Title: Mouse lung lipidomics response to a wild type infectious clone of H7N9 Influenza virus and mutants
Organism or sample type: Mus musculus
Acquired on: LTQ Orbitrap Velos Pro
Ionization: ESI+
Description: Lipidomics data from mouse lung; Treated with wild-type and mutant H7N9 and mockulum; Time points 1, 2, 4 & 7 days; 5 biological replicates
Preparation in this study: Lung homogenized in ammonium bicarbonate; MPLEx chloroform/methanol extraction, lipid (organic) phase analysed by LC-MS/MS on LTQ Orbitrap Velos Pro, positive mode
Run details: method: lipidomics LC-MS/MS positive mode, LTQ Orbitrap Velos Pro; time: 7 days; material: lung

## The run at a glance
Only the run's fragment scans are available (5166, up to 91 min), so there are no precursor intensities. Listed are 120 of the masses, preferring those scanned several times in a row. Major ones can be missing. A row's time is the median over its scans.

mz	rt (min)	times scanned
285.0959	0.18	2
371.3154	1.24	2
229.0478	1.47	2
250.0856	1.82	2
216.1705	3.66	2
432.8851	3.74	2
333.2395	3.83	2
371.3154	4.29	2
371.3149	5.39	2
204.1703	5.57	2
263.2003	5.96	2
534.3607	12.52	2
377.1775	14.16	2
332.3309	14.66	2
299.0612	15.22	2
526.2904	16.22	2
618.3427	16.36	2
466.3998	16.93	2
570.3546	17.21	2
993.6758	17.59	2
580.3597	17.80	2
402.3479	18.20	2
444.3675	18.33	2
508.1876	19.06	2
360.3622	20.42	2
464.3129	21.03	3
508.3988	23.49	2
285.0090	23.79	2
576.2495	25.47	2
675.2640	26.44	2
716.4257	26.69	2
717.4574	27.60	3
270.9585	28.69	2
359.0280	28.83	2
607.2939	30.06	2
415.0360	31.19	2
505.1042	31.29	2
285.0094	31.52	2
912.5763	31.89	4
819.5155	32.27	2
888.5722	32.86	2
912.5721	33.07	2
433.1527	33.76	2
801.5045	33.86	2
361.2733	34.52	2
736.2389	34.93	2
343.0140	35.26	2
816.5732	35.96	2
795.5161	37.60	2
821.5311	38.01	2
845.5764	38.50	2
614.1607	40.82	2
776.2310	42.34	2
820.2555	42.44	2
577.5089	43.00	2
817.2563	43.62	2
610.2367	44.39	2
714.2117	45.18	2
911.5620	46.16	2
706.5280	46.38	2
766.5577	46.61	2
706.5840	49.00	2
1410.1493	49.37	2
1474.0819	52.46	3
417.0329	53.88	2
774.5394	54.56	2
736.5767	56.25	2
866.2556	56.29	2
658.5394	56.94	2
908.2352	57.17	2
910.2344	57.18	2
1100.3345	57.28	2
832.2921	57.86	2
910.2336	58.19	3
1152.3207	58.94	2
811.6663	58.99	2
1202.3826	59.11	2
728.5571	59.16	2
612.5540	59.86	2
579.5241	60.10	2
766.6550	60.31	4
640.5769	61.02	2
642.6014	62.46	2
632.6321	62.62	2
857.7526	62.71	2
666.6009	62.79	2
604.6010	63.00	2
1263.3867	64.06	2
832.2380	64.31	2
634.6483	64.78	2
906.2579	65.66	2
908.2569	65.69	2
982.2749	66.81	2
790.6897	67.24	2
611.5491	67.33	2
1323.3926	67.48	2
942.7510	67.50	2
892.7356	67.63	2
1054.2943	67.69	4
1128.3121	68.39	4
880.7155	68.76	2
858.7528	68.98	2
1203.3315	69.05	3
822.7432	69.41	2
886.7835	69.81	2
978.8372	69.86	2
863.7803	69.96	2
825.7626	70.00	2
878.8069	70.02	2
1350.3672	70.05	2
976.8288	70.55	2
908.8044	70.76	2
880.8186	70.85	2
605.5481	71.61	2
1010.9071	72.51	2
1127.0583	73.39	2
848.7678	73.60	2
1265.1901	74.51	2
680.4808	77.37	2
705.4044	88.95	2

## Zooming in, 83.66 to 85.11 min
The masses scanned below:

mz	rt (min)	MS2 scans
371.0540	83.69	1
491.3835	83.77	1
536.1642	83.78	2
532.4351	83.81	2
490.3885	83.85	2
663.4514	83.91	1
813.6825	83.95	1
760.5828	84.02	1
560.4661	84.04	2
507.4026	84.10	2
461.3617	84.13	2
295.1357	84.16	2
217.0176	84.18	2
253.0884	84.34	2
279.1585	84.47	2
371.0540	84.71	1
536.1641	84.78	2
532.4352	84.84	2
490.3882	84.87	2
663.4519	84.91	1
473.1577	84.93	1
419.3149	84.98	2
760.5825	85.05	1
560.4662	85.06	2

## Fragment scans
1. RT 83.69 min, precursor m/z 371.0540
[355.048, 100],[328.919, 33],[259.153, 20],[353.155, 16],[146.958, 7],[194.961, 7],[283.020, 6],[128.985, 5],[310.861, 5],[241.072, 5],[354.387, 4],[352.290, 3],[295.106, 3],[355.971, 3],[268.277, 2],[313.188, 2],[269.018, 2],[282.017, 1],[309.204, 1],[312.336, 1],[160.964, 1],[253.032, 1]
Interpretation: Reads as metal adduct ion. This scan alone may not settle the call. Confidence 0.76.

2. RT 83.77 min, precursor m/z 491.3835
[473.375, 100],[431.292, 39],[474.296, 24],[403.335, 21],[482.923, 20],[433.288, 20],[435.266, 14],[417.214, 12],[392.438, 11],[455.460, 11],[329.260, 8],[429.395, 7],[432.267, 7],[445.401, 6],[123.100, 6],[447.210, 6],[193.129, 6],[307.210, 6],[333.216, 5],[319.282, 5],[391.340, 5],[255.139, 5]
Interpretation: Tentative composition C29H51N2O4+.

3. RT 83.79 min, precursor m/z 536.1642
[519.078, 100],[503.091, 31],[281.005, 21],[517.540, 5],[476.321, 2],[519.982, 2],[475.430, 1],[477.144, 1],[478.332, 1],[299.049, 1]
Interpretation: Reads as siloxane background ion. This scan alone may not settle the call. Confidence 0.93.

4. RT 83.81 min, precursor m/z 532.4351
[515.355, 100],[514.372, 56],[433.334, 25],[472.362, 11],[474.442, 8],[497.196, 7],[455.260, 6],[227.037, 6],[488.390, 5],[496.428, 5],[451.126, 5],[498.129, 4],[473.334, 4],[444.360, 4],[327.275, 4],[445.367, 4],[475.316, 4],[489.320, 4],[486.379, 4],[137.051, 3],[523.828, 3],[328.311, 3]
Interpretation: Tentative composition C33H58NO4+. This scan alone may not settle the call. Much of the strong signal is not assigned to this ion.

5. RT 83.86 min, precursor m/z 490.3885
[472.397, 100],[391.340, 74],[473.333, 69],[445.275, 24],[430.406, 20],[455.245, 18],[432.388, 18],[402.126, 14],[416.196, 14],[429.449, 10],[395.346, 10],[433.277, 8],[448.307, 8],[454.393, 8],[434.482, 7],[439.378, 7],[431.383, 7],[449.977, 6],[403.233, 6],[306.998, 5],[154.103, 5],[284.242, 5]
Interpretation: Tentative composition C30H52NO4+. Much of the strong signal is not assigned to this ion.

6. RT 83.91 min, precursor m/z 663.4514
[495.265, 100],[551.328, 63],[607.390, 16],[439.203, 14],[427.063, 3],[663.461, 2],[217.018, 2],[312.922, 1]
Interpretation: [M+H]+ of C42H63O4P, probably Tris(2,4-di-tert-butylphenyl)phosphate, CC(C)(C)c1ccc(OP(=O)(Oc2ccc(C(C)(C)C)cc2C(C)(C)C)Oc2ccc(C(C)(C)C)cc2C(C)(C)C)c(C(C)(C)C)c1. Confidence 0.80. Class: Organic phosphoric acids and derivatives.
Annotated peaks: 663.461 C42H64O4P+ (precursor) | 607.390 C38H56O4P+ (loss of C4H8) | 551.328 C34H48O4P+ (loss of C8H16) | 495.265 C30H40O4P+ (loss of C12H24) | 439.203 C26H32O4P+
Ranked candidates for C42H63O4P [M+H]+: Tris(2,4-di-tert-butylphenyl)phosphate, CC(C)(C)c1ccc(OP(=O)(Oc2ccc(C(C)(C)C)cc2C(C)(C)C)Oc2ccc(C(C)(C)C)cc2C(C)(C)C)c(C(C)(C)C)c1 (80%) | tris(3,5-ditert-butylphenyl) phosphate, CC(C)(C)c1cc(OP(=O)(Oc2cc(C(C)(C)C)cc(C(C)(C)C)c2)Oc2cc(C(C)(C)C)cc(C(C)(C)C)c2)cc(C(C)(C)C)c1 (4%) | none of these (16%)

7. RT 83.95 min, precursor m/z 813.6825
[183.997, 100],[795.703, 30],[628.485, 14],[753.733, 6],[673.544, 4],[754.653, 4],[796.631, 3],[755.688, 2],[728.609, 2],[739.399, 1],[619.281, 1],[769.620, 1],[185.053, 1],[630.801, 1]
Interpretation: Tentative composition C47H94N2O6P+. Much of the strong signal is not assigned to this ion.

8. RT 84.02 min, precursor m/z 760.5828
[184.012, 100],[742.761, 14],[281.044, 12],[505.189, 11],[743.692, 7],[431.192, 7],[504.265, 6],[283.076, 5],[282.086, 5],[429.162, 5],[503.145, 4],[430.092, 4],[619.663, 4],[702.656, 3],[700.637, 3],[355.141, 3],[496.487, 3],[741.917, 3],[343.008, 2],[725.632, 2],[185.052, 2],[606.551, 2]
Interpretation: Tentative composition C42H83NO8P+.

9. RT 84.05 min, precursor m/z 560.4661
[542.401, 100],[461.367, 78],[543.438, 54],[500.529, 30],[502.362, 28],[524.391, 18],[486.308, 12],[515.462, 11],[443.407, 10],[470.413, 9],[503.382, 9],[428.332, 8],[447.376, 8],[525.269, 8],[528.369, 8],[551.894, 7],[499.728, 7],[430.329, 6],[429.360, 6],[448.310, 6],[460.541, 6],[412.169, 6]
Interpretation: Tentative composition C35H62NO4+. This scan alone may not settle the call.

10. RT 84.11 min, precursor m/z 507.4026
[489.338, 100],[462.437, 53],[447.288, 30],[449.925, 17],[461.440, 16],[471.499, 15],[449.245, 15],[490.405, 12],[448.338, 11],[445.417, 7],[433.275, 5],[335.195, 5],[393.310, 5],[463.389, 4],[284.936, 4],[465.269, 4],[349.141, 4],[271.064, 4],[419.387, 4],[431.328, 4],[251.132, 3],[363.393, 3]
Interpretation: Tentative composition C31H55O5+. This scan alone may not settle the call. Much of the strong signal is not assigned to this ion.

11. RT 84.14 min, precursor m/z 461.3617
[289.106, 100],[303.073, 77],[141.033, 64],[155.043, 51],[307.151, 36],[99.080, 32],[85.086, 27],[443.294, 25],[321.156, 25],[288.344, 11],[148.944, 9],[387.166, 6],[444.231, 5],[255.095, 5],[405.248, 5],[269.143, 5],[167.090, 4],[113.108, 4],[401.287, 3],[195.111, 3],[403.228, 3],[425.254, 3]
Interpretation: Tentative composition C29H49O4+. Much of the strong signal is not assigned to this ion.

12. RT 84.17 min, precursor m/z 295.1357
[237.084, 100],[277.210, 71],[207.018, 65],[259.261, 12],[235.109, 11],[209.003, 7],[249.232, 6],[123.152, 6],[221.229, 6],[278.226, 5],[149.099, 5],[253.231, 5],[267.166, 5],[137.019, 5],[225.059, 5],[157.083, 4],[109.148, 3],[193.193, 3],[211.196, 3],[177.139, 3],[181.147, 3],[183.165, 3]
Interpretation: Reads as siloxane background ion. This scan alone may not settle the call. Confidence 0.93.

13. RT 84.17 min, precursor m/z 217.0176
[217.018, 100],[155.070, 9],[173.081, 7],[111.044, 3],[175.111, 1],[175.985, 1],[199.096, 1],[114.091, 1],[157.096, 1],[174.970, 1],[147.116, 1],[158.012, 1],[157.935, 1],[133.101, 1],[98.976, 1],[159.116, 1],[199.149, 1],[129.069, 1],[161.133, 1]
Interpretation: Precursor loses C3H6 to 174.970. Fragments with one fitting formula: 111.044 C6H7O2+.

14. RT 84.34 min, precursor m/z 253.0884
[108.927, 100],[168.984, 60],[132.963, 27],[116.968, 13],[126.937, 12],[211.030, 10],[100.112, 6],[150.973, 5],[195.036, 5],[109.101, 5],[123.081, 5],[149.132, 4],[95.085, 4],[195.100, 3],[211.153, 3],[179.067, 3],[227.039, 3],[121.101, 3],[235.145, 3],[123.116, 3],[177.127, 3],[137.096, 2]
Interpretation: Fragments with one fitting formula: 109.101 C8H13+.

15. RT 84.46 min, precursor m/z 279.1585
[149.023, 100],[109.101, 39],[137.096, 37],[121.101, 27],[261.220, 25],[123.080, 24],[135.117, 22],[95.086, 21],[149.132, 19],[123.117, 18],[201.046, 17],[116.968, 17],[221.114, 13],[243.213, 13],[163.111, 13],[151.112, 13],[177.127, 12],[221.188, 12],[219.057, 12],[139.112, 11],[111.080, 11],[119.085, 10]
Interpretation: C16H23O4+; most likely C16H22O4 as [M+H]+. No structure assigned. Confidence 0.86. Class: Benzene and substituted derivatives.
Annotated peaks: 177.127 C12H17O+ (loss of C4H6O3) | 163.111 C11H15O+ (loss of C5H8O3) | 151.112 C10H15O+ (loss of C6H8O3) | 149.132 C11H17+ (loss of C5H6O4) | 149.023 C8H5O3+ (loss of C8H18O) | 139.112 C9H15O+ (loss of C7H8O3) | 137.096 C9H13O+ (loss of C7H10O3) | 135.117 C10H15+ (loss of C6H8O4) | 123.117 C9H15+ (loss of C7H8O4) | 123.080 C8H11O+ (loss of C8H12O3) | 121.101 C9H13+ (loss of C7H10O4) | 119.085 C9H11+ (loss of C7H12O4) | 111.080 C7H11O+ (loss of C9H12O3) | 109.101 C8H13+ (loss of C8H10O4) | 95.086 C7H11+ (loss of C9H12O4)

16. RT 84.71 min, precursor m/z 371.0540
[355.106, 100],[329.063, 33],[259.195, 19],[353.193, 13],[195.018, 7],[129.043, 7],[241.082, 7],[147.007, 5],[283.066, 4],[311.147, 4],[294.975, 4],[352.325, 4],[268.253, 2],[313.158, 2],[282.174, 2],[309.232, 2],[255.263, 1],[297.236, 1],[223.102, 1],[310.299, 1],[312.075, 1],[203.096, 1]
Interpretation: Reads as metal adduct ion. This scan alone may not settle the call. Confidence 0.73.

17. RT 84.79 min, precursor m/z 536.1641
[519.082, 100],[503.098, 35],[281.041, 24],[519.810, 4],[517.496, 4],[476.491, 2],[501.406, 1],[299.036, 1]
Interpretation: Reads as siloxane background ion. This scan alone may not settle the call. Confidence 0.93.

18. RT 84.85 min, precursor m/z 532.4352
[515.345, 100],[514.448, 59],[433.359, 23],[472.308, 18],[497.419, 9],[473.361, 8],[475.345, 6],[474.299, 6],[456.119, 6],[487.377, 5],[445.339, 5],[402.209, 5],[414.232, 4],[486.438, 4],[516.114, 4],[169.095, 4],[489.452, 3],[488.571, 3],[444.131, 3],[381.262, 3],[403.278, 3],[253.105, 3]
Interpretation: Tentative composition C33H58NO4+. This scan alone may not settle the call. Much of the strong signal is not assigned to this ion.

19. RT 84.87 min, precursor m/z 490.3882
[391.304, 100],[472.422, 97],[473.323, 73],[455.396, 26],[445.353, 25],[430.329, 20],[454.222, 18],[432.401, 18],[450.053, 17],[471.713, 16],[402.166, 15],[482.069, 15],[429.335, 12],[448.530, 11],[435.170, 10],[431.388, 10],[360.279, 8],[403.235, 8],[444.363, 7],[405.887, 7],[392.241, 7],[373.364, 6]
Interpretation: Tentative composition C30H52NO4+.

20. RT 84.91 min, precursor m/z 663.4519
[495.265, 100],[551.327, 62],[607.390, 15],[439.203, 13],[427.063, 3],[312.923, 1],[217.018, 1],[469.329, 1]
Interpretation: [M+H]+ of C42H63O4P, probably Tris(2,4-di-tert-butylphenyl)phosphate, CC(C)(C)c1ccc(OP(=O)(Oc2ccc(C(C)(C)C)cc2C(C)(C)C)Oc2ccc(C(C)(C)C)cc2C(C)(C)C)c(C(C)(C)C)c1. Confidence 0.80. Class: Organic phosphoric acids and derivatives.
Annotated peaks: 607.390 C38H56O4P+ (loss of C4H8) | 551.327 C34H48O4P+ (loss of C8H16) | 495.265 C30H40O4P+ (loss of C12H24) | 439.203 C26H32O4P+
Ranked candidates for C42H63O4P [M+H]+: Tris(2,4-di-tert-butylphenyl)phosphate, CC(C)(C)c1ccc(OP(=O)(Oc2ccc(C(C)(C)C)cc2C(C)(C)C)Oc2ccc(C(C)(C)C)cc2C(C)(C)C)c(C(C)(C)C)c1 (80%) | tris(3,5-ditert-butylphenyl) phosphate, CC(C)(C)c1cc(OP(=O)(Oc2cc(C(C)(C)C)cc(C(C)(C)C)c2)Oc2cc(C(C)(C)C)cc(C(C)(C)C)c2)cc(C(C)(C)C)c1 (4%) | none of these (16%)

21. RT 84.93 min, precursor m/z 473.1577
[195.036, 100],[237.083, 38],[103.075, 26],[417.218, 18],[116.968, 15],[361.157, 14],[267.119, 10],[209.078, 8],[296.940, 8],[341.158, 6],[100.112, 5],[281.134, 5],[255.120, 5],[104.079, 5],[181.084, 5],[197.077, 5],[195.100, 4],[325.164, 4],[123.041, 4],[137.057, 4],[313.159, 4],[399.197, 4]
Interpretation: Fragments with one fitting formula: 103.075 C5H11O2+, 100.112 C6H14N+.

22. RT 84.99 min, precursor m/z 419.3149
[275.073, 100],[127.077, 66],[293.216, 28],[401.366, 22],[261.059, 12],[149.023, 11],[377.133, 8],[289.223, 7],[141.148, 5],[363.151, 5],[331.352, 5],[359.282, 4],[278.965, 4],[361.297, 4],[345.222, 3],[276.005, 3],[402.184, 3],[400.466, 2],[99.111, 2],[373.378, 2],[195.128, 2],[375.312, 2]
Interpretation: Tentative composition C26H43O4+. This scan alone may not settle the call. Much of the strong signal is not assigned to this ion.

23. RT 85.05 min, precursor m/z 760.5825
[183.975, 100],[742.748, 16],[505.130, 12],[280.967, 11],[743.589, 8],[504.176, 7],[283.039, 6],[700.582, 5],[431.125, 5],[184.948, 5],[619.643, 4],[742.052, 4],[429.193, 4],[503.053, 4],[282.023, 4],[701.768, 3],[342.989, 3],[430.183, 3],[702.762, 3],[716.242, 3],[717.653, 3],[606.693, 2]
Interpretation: The ion is C42H83NO8P+. This scan alone may not settle the call. Much of the strong signal is not assigned to this ion.

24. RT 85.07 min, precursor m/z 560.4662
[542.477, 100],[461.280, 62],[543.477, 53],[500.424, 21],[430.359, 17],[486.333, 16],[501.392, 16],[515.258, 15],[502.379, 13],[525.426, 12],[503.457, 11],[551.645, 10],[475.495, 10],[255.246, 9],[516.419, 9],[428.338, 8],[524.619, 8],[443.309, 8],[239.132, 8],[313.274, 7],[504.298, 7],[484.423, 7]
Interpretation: Tentative composition C35H62NO4+. This scan alone may not settle the call. Much of the strong signal is not assigned to this ion.

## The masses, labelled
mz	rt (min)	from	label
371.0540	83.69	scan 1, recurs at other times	probably a metal adduct ion (perhaps background, or a peak's tail)
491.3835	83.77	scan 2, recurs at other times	tentatively C29H51N2O4+ (perhaps background, or a peak's tail)
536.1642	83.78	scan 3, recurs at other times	probably a siloxane background ion (perhaps background, or a peak's tail)
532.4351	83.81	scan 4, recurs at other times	tentatively C33H58NO4+ (the spectrum may be mixed) (perhaps background, or a peak's tail)
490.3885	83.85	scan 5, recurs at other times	tentatively C30H52NO4+ (the spectrum may be mixed) (perhaps background, or a peak's tail)
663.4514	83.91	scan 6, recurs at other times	likely Tris(2,4-di-tert-butylphenyl)phosphate, C42H63O4P [M+H]+, usually a lab contaminant (perhaps background, or a peak's tail)
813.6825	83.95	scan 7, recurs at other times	tentatively C47H94N2O6P+ (the spectrum may be mixed) (perhaps background, or a peak's tail)
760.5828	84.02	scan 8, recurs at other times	tentatively C42H83NO8P+ (perhaps background, or a peak's tail)
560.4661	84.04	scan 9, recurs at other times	tentatively C35H62NO4+ (perhaps background, or a peak's tail)
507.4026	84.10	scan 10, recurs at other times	tentatively C31H55O5+ (the spectrum may be mixed) (perhaps background, or a peak's tail)
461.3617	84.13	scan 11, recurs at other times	tentatively C29H49O4+ (the spectrum may be mixed) (perhaps background, or a peak's tail)
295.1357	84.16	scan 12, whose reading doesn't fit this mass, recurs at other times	unknown (perhaps background, or a peak's tail)
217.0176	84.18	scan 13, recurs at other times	unknown (perhaps background, or a peak's tail)
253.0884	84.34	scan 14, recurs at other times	unknown (perhaps background, or a peak's tail)
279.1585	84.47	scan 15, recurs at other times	probably C16H22O4 [M+H]+ (perhaps background, or a peak's tail)
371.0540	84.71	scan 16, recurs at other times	probably a metal adduct ion (perhaps background, or a peak's tail)
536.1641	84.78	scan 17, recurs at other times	probably a siloxane background ion (perhaps background, or a peak's tail)
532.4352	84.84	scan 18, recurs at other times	tentatively C33H58NO4+ (the spectrum may be mixed) (perhaps background, or a peak's tail)
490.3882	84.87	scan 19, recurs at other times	tentatively C30H52NO4+ (perhaps background, or a peak's tail)
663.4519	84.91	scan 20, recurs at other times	likely Tris(2,4-di-tert-butylphenyl)phosphate, C42H63O4P [M+H]+, usually a lab contaminant (perhaps background, or a peak's tail)
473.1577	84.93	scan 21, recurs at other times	unknown (perhaps background, or a peak's tail)
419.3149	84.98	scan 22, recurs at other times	tentatively C26H43O4+ (the spectrum may be mixed) (perhaps background, or a peak's tail)
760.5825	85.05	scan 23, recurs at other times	probably C42H83NO8P+ (the spectrum may be mixed) (perhaps background, or a peak's tail)
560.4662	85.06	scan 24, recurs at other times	tentatively C35H62NO4+ (the spectrum may be mixed) (perhaps background, or a peak's tail)